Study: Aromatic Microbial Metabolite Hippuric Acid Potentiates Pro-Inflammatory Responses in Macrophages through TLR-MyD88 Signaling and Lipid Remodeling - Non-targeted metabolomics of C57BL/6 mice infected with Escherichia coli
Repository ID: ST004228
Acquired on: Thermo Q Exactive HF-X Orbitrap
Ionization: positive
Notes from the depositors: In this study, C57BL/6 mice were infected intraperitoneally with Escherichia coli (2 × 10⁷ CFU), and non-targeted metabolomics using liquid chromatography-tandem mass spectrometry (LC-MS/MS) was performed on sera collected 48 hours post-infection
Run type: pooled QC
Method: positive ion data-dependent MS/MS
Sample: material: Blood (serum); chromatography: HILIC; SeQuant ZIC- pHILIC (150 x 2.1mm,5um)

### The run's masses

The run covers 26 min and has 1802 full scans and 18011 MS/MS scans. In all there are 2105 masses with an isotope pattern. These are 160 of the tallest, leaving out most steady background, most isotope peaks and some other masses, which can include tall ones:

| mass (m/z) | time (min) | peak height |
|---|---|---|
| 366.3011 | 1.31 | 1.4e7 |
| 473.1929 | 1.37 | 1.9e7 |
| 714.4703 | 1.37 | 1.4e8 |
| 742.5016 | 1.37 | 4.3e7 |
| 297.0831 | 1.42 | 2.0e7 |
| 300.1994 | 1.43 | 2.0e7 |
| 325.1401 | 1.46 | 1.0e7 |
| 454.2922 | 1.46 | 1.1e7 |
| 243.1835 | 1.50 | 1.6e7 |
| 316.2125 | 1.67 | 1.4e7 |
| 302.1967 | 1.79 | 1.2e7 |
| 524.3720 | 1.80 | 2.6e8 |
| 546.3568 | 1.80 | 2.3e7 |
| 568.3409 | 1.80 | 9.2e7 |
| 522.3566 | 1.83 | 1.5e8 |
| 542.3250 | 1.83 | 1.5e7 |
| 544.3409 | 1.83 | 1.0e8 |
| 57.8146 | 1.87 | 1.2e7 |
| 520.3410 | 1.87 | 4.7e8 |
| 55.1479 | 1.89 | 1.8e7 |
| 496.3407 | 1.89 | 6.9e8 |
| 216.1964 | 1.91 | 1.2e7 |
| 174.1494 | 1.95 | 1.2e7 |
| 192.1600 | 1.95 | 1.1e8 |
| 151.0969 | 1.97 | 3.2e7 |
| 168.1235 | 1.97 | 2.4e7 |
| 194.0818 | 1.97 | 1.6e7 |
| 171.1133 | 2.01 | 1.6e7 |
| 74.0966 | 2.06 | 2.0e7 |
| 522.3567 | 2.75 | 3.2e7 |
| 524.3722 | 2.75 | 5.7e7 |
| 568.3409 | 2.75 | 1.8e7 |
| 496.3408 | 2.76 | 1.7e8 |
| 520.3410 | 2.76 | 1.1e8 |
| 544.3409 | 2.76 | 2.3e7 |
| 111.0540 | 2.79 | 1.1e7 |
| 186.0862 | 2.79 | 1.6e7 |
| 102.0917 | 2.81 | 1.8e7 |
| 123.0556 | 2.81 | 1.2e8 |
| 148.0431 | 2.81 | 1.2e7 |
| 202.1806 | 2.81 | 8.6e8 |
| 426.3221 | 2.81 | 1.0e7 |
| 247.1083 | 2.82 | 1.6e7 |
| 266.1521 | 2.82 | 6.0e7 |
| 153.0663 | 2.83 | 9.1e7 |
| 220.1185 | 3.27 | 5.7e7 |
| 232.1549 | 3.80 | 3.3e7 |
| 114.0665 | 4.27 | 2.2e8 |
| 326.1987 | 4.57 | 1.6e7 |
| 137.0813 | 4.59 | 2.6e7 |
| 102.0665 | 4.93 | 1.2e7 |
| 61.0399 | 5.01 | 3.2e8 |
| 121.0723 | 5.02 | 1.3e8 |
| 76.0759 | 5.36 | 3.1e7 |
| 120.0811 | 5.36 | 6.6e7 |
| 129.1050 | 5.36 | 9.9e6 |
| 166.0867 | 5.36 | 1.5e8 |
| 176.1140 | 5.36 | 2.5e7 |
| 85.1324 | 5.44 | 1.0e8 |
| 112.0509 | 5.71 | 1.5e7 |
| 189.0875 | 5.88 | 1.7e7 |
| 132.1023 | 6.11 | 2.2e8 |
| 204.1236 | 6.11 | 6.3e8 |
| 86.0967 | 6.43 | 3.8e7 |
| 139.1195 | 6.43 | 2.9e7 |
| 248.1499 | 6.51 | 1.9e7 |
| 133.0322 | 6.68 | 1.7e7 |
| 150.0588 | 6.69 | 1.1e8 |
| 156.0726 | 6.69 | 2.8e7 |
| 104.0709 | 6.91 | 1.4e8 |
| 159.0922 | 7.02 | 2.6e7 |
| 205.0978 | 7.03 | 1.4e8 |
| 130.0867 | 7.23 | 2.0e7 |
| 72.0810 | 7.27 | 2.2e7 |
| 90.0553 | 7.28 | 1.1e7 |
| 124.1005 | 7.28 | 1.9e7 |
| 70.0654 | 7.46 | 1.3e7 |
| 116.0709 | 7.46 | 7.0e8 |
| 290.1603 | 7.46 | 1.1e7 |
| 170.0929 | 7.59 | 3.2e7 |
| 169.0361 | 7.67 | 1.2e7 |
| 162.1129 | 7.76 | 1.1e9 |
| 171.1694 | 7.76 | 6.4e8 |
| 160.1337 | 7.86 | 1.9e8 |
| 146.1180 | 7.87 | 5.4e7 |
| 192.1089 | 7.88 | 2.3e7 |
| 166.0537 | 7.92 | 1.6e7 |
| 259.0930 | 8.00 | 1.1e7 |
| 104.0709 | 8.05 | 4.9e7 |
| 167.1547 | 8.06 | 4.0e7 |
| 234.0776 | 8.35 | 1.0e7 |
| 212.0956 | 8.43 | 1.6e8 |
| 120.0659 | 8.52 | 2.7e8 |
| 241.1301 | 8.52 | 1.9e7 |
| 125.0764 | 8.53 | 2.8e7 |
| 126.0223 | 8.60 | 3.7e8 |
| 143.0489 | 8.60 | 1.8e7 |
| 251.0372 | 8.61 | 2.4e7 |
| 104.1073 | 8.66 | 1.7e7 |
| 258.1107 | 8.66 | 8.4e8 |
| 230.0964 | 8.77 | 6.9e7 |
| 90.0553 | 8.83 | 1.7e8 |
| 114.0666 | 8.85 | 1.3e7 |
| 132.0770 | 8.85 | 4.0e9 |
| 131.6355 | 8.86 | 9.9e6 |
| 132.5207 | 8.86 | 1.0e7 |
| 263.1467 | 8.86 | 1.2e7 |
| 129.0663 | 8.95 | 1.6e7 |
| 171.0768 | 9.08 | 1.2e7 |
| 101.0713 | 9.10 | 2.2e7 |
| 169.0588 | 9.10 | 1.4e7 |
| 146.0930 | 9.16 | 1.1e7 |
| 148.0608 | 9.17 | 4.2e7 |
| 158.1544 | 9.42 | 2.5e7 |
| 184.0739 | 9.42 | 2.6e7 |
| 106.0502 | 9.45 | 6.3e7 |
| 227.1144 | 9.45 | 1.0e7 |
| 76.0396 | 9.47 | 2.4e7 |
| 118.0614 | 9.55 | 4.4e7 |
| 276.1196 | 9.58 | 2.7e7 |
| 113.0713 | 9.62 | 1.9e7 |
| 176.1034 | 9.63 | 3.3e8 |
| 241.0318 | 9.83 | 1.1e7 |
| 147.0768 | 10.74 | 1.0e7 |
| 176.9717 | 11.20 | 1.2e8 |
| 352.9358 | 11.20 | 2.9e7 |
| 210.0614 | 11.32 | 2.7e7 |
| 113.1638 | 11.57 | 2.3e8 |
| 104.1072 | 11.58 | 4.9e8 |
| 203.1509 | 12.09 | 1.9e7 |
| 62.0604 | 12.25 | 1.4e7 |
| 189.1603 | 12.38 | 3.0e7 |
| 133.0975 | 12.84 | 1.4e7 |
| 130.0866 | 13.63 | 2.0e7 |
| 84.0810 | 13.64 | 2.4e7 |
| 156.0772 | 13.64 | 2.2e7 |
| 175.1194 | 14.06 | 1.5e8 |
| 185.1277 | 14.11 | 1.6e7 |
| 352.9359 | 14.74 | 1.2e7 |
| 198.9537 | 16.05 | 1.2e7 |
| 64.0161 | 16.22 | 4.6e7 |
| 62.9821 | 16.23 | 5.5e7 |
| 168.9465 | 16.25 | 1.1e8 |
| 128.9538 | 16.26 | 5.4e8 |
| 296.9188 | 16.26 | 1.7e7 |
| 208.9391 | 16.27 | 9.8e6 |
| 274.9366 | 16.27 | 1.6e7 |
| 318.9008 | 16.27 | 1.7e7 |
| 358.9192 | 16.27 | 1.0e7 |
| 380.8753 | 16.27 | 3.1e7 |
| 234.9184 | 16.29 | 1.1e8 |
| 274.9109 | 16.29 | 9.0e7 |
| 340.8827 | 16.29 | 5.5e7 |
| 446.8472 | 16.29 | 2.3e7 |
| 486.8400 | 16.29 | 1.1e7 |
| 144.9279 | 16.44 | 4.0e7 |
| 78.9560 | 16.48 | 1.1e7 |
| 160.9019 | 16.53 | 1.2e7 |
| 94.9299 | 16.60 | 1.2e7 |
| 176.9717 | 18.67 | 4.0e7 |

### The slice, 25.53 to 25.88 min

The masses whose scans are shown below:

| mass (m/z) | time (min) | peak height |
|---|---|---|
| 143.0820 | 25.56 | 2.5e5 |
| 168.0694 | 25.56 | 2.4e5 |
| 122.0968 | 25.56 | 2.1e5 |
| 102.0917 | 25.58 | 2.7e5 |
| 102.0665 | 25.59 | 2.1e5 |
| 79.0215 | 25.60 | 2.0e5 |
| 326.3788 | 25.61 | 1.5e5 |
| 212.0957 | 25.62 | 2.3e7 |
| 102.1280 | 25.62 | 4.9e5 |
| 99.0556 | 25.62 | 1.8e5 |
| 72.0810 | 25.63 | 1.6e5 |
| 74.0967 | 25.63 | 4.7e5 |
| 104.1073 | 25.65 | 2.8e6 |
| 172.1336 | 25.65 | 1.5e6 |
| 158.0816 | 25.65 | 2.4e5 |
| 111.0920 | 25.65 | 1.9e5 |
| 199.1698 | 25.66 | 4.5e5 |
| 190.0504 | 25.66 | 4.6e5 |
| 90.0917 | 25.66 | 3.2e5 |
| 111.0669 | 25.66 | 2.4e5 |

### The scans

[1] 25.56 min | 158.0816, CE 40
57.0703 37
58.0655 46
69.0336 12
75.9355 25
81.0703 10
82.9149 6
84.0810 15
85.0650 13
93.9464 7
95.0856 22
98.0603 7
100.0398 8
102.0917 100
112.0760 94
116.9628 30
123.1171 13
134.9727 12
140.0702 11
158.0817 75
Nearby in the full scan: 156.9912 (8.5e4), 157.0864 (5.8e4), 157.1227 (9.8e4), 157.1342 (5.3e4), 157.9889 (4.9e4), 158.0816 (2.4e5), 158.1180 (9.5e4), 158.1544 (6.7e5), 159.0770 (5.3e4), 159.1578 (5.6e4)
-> C7H12NO3+; most likely C7H11NO3 as [M+H]+. No structure assigned. (p = 0.78) The spectrum may be mixed.
Assigned peaks: 57.0703 = C4H9+; 58.0655 = C3H8N+; 69.0336 = C4H5O+ (loss of C3H7NO2); 81.0703 = C6H9+ (loss of CH3NO3); 84.0810 = C5H10N+ (loss of C2H2O3); 85.0650 = C5H9O+ (loss of C2H3NO2); 98.0603 = C5H8NO+ (loss of C2H4O2); 100.0398 = C4H6NO2+ (loss of C3H6O); 102.0917 = C5H12NO+ (loss of C2O2); 112.0760 = C6H10NO+ (loss of CH2O2); 140.0702 = C7H10NO2+ (loss of H2O); 158.0817 = precursor

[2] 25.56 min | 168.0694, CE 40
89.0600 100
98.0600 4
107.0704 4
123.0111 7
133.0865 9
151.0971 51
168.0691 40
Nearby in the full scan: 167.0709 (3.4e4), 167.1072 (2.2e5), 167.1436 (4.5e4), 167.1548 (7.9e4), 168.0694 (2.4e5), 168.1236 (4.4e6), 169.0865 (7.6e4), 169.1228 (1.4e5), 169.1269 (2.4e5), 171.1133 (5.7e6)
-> Low-mass fragments fit 89.0600 C4H9O2+. Commonly read as 89.0600 (polyethylene glycol unit), though other structures fit. No formula scored well. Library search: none. The spectrum may be mixed.

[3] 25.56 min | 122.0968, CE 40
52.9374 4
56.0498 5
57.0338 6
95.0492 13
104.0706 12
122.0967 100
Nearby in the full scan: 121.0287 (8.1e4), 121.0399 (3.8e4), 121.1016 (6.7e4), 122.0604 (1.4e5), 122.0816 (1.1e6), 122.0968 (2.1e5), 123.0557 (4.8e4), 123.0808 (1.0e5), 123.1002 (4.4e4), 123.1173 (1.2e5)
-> Tentative composition C8H12N+. The spectrum may be mixed.

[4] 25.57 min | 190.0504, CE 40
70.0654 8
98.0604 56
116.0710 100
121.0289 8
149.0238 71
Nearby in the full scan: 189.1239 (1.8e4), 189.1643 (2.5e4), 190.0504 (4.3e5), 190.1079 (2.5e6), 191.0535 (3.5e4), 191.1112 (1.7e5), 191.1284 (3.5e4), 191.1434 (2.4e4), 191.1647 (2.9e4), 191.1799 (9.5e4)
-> Tentative composition C10H8NO3+. The spectrum may be mixed.

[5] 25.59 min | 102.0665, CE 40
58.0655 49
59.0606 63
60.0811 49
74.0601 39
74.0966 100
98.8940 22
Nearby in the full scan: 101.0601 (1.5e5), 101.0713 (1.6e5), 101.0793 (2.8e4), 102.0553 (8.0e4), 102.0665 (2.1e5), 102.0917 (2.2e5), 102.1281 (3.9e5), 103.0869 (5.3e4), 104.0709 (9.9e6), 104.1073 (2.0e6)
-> C3H8N3O+; most likely C3H7N3O as [M+H]+. No structure assigned. The spectrum may be mixed.

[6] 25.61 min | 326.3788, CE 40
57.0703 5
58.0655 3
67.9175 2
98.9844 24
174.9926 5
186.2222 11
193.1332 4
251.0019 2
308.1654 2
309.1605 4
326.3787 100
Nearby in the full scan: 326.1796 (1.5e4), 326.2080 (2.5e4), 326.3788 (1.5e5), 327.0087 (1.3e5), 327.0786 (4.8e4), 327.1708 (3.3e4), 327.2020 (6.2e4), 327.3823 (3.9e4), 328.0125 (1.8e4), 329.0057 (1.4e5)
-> Composition C22H48N+; not identified further.

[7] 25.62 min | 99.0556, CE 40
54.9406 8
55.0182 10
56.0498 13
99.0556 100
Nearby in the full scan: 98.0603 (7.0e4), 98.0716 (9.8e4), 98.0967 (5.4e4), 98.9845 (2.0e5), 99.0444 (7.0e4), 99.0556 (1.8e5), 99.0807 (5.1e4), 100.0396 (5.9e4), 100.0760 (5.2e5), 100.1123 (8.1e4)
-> C4H7N2O+; most likely C4H6N2O as [M+H]+. No structure assigned. (p = 0.74) The spectrum may be mixed.
Assigned peaks: 55.0182 = C3H3O+ (loss of CH4N2); 56.0498 = C3H6N+ (loss of HNCO); 99.0556 = precursor

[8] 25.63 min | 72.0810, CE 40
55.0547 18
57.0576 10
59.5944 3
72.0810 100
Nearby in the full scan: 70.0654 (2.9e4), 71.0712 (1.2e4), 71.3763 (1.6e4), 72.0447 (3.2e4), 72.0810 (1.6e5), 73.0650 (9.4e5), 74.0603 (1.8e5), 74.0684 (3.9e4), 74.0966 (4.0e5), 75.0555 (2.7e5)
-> C4H10N+; most likely C4H9N as [M+H]+. No structure assigned. (p = 0.92).
Chance of each structure: 0.12 Pyrrolidine, C1CCNC1 as [M+H]+; 0.05 1-amino-2-methylpropan-2-ol, CC(C)(O)CN as [M+H-H2O]+; 0.83 none of these
Assigned peaks: 55.0547 = C4H7+ (loss of NH3); 72.0810 = precursor

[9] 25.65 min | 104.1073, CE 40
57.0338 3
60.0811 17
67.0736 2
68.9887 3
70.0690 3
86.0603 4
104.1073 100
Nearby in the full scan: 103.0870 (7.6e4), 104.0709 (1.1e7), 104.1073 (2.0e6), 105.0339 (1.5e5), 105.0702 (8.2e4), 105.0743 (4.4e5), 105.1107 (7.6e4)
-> [M]+ of C5H14NO; probably Choline, C[N+](C)(C)CCO or a near isomer. (p = 0.79) Class: Organonitrogen compounds. The spectrum may be mixed.
Chance of each structure for C5H14NO [M]+: 0.42 Choline, C[N+](C)(C)CCO; 0.58 none of these
Assigned peaks: 57.0338 = C3H5O+; 60.0811 = C3H10N+ (loss of C2H4O); 104.1073 = precursor

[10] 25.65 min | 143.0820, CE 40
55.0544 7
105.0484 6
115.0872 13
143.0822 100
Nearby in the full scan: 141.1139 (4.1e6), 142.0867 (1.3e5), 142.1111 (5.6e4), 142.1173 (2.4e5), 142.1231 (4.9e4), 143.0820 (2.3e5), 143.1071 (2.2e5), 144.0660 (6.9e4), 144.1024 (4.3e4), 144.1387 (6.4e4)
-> Composition C6H11N2O2+; not identified further. (p = 0.99).
Chance of each structure for C6H10N2O2 [M+H]+: 0.20 Cyclo(-Ala-Ala), CC1NC(=O)C(C)NC1=O; 0.03 4,5-dimethyldiazinane-3,6-dione, CC1C(=O)NNC(=O)C1C; 0.77 none of these
Assigned peaks: 55.0544 = C4H7+ (loss of C2H4N2O2); 115.0872 = C5H11N2O+ (loss of CO); 143.0822 = precursor

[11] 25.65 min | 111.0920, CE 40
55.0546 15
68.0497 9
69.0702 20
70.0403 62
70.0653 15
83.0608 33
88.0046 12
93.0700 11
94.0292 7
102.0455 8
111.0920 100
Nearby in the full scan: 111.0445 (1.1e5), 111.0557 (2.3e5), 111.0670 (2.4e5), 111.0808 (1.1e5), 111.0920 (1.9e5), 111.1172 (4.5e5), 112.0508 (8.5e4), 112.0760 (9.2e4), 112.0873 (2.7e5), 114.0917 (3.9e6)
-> Composition C6H11N2+; not identified further. The spectrum may be mixed.

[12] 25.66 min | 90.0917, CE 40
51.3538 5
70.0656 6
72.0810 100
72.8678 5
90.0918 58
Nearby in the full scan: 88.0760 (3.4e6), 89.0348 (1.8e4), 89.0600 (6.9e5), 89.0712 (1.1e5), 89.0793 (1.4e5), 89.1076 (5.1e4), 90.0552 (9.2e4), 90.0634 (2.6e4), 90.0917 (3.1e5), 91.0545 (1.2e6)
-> Composition C4H12NO+; not identified further. May be an in-source fragment. (p = 1.00).
Assigned peaks: 72.0810 = C4H10N+ (loss of H2O); 90.0918 = precursor

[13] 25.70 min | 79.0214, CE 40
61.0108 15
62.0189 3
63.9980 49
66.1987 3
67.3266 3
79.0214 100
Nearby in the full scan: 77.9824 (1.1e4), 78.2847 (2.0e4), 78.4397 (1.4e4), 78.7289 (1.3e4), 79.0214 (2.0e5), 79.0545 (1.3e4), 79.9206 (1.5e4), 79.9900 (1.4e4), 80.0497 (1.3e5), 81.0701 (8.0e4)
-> [M+H]+ of C2H6OS; probably Dimethyl sulfoxide, C[S+](C)[O-] or a near isomer. (p = 0.87).
Chance of each structure for C2H6OS [M+H]+: 0.45 Dimethyl sulfoxide, C[S+](C)[O-]; 0.55 none of these
Assigned peaks: 61.0108 = C2H5S+ (loss of H2O); 79.0214 = precursor

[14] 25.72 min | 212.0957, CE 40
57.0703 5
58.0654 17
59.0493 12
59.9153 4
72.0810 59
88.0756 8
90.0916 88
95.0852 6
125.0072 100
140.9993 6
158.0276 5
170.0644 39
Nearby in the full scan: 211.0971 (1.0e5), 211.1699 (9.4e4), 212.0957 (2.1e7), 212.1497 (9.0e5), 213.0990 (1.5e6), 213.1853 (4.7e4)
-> C7H18NO4S+; most likely C7H17NO4S as [M+H]+. No structure assigned. (p = 0.74).
Chance of each structure for C7H17NO4S [M+H]+: 0.34 C[N+](C)(CCO)CCCS(=O)(=O)[O-]; 0.04 CCN(CCO)CCCS(=O)(=O)O (in silico); 0.62 none of these
Assigned peaks: 57.0703 = C4H9+; 58.0654 = C3H8N+; 59.0493 = C3H7O+; 72.0810 = C4H10N+; 88.0756 = C4H10NO+; 90.0916 = C4H12NO+; 95.0852 = C7H11+

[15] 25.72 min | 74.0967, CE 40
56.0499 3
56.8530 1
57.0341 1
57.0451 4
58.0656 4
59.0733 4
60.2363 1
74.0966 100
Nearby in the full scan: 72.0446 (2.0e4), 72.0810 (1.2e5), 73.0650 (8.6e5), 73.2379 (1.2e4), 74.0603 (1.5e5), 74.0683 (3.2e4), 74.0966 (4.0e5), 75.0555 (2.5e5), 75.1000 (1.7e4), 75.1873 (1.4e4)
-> C4H12N+; most likely C4H11N as [M+H]+. No structure assigned.

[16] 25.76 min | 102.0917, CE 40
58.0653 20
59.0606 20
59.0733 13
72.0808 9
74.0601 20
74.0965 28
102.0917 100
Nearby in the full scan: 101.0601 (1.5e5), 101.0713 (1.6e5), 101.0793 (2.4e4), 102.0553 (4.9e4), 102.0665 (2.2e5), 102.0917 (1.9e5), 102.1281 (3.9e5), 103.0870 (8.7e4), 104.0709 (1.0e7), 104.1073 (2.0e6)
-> Composition C5H12NO+; not identified further. (p = 1.00).
Assigned peaks: 58.0653 = C3H8N+ (loss of C2H4O); 72.0808 = C4H10N+ (loss of CH2O); 74.0601 = C3H8NO+ (loss of C2H4); 74.0965 = C4H12N+ (loss of CO); 102.0917 = precursor

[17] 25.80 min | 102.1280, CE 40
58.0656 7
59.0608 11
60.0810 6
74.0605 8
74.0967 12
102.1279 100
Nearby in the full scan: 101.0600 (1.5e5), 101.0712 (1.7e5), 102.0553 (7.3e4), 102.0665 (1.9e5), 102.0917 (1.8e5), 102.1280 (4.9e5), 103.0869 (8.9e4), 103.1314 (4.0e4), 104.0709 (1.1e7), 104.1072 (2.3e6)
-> C6H16N+; most likely C6H15N as [M+H]+. No structure assigned. (p = 0.86).
Chance of each structure for C6H15N [M+H]+: 0.41 Triethylamine, CCN(CC)CC; 0.14 hexylamine, CCCCCCN; 0.08 1,3-Dimethylbutylamine, CC(C)CC(C)N; 0.03 Diisopropylamine, CC(C)NC(C)C; 0.34 none of these
Assigned peaks: 58.0656 = C3H8N+ (loss of C3H8); 60.0810 = C3H10N+ (loss of C3H6); 74.0967 = C4H12N+ (loss of C2H4); 102.1279 = precursor

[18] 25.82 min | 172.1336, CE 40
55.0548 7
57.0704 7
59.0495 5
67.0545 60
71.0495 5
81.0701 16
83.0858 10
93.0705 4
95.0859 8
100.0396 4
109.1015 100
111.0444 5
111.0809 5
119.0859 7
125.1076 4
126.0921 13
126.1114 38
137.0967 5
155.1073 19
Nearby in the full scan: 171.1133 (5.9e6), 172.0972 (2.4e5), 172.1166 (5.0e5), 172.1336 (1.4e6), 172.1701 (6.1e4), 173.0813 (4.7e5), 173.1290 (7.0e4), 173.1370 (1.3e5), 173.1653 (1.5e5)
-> Composition C9H18NO2+; not identified further. (p = 1.00).
Assigned peaks: 55.0548 = C4H7+; 57.0704 = C4H9+; 59.0495 = C3H7O+; 67.0545 = C5H7+; 71.0495 = C4H7O+; 81.0701 = C6H9+ (loss of C3H9NO2); 83.0858 = C6H11+ (loss of C3H7NO2); 93.0705 = C7H9+; 95.0859 = C7H11+ (loss of C2H7NO2); 109.1015 = C8H13+ (loss of CH5NO2); 111.0809 = C7H11O+ (loss of C2H7NO); 119.0859 = C9H11+ (loss of 2 H2O + NH3); 137.0967 = C9H13O+ (loss of H2O + NH3); 155.1073 = C9H15O2+ (loss of NH3)

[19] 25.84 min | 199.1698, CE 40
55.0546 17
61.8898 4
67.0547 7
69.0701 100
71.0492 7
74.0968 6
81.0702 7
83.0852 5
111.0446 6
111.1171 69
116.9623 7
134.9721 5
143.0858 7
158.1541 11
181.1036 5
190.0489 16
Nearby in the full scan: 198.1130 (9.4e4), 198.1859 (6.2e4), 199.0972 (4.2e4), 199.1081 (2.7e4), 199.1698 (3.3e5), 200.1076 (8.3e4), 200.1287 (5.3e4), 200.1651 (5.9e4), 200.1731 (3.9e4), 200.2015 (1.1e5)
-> Composition C12H23O2+; not identified further. (p = 1.00).
Assigned peaks: 55.0546 = C4H7+; 67.0547 = C5H7+; 69.0701 = C5H9+; 71.0492 = C4H7O+; 81.0702 = C6H9+; 83.0852 = C6H11+; 111.1171 = C8H15+ (loss of C4H8O2)

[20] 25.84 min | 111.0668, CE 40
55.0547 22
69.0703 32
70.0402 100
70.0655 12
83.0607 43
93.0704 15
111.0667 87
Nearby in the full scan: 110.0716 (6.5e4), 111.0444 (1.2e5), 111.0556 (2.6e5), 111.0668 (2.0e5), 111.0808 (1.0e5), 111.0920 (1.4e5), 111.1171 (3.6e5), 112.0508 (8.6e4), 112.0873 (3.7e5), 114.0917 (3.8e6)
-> Composition C4H7N4+; not identified further. The spectrum may be mixed.

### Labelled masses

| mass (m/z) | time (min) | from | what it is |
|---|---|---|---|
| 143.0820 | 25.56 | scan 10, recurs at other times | C6H11N2O2+ (perhaps background, or a peak's tail) |
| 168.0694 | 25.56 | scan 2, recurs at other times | unknown (perhaps background, or a peak's tail) |
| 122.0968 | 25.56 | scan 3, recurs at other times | tentatively C8H12N+ (the spectrum may be mixed) (perhaps background, or a peak's tail) |
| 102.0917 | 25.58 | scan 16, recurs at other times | C5H12NO+ (perhaps background, or a peak's tail) |
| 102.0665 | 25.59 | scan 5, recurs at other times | probably C3H7N3O [M+H]+ (the spectrum may be mixed) (perhaps background, or a peak's tail) |
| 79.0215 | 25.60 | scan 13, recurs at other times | likely Dimethyl sulfoxide or an isomer, C2H6OS [M+H]+, usually a lab contaminant (perhaps background, or a peak's tail) |
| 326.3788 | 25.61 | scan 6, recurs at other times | probably C22H48N+ (perhaps background, or a peak's tail) |
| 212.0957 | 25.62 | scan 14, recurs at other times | probably C7H17NO4S [M+H]+ (perhaps background, or a peak's tail) |
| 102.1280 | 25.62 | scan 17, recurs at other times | probably C6H15N [M+H]+ (perhaps background, or a peak's tail) |
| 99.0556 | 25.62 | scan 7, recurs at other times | probably C4H6N2O [M+H]+ (the spectrum may be mixed) (perhaps background, or a peak's tail) |
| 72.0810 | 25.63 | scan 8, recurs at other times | probably C4H9N [M+H]+ (perhaps background, or a peak's tail) |
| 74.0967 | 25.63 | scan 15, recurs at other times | probably C4H11N [M+H]+ (perhaps background, or a peak's tail) |
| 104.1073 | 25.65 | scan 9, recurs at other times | likely Choline or an isomer, C5H14NO [M]+ (the spectrum may be mixed) (perhaps background, or a peak's tail) |
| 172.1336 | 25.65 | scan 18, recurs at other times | C9H18NO2+ (perhaps background, or a peak's tail) |
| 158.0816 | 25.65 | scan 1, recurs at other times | probably C7H11NO3 [M+H]+ (the spectrum may be mixed) (perhaps background, or a peak's tail) |
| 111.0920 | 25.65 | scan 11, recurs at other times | probably C6H11N2+ (the spectrum may be mixed) (perhaps background, or a peak's tail) |
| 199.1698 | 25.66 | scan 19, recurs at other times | C12H23O2+ (perhaps background, or a peak's tail) |
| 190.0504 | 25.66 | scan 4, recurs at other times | tentatively C10H8NO3+ (the spectrum may be mixed) (perhaps background, or a peak's tail) |
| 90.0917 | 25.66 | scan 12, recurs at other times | C4H12NO+ (perhaps background, or a peak's tail) |
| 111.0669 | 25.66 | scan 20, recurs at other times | probably C4H7N4+ (the spectrum may be mixed) (perhaps background, or a peak's tail) |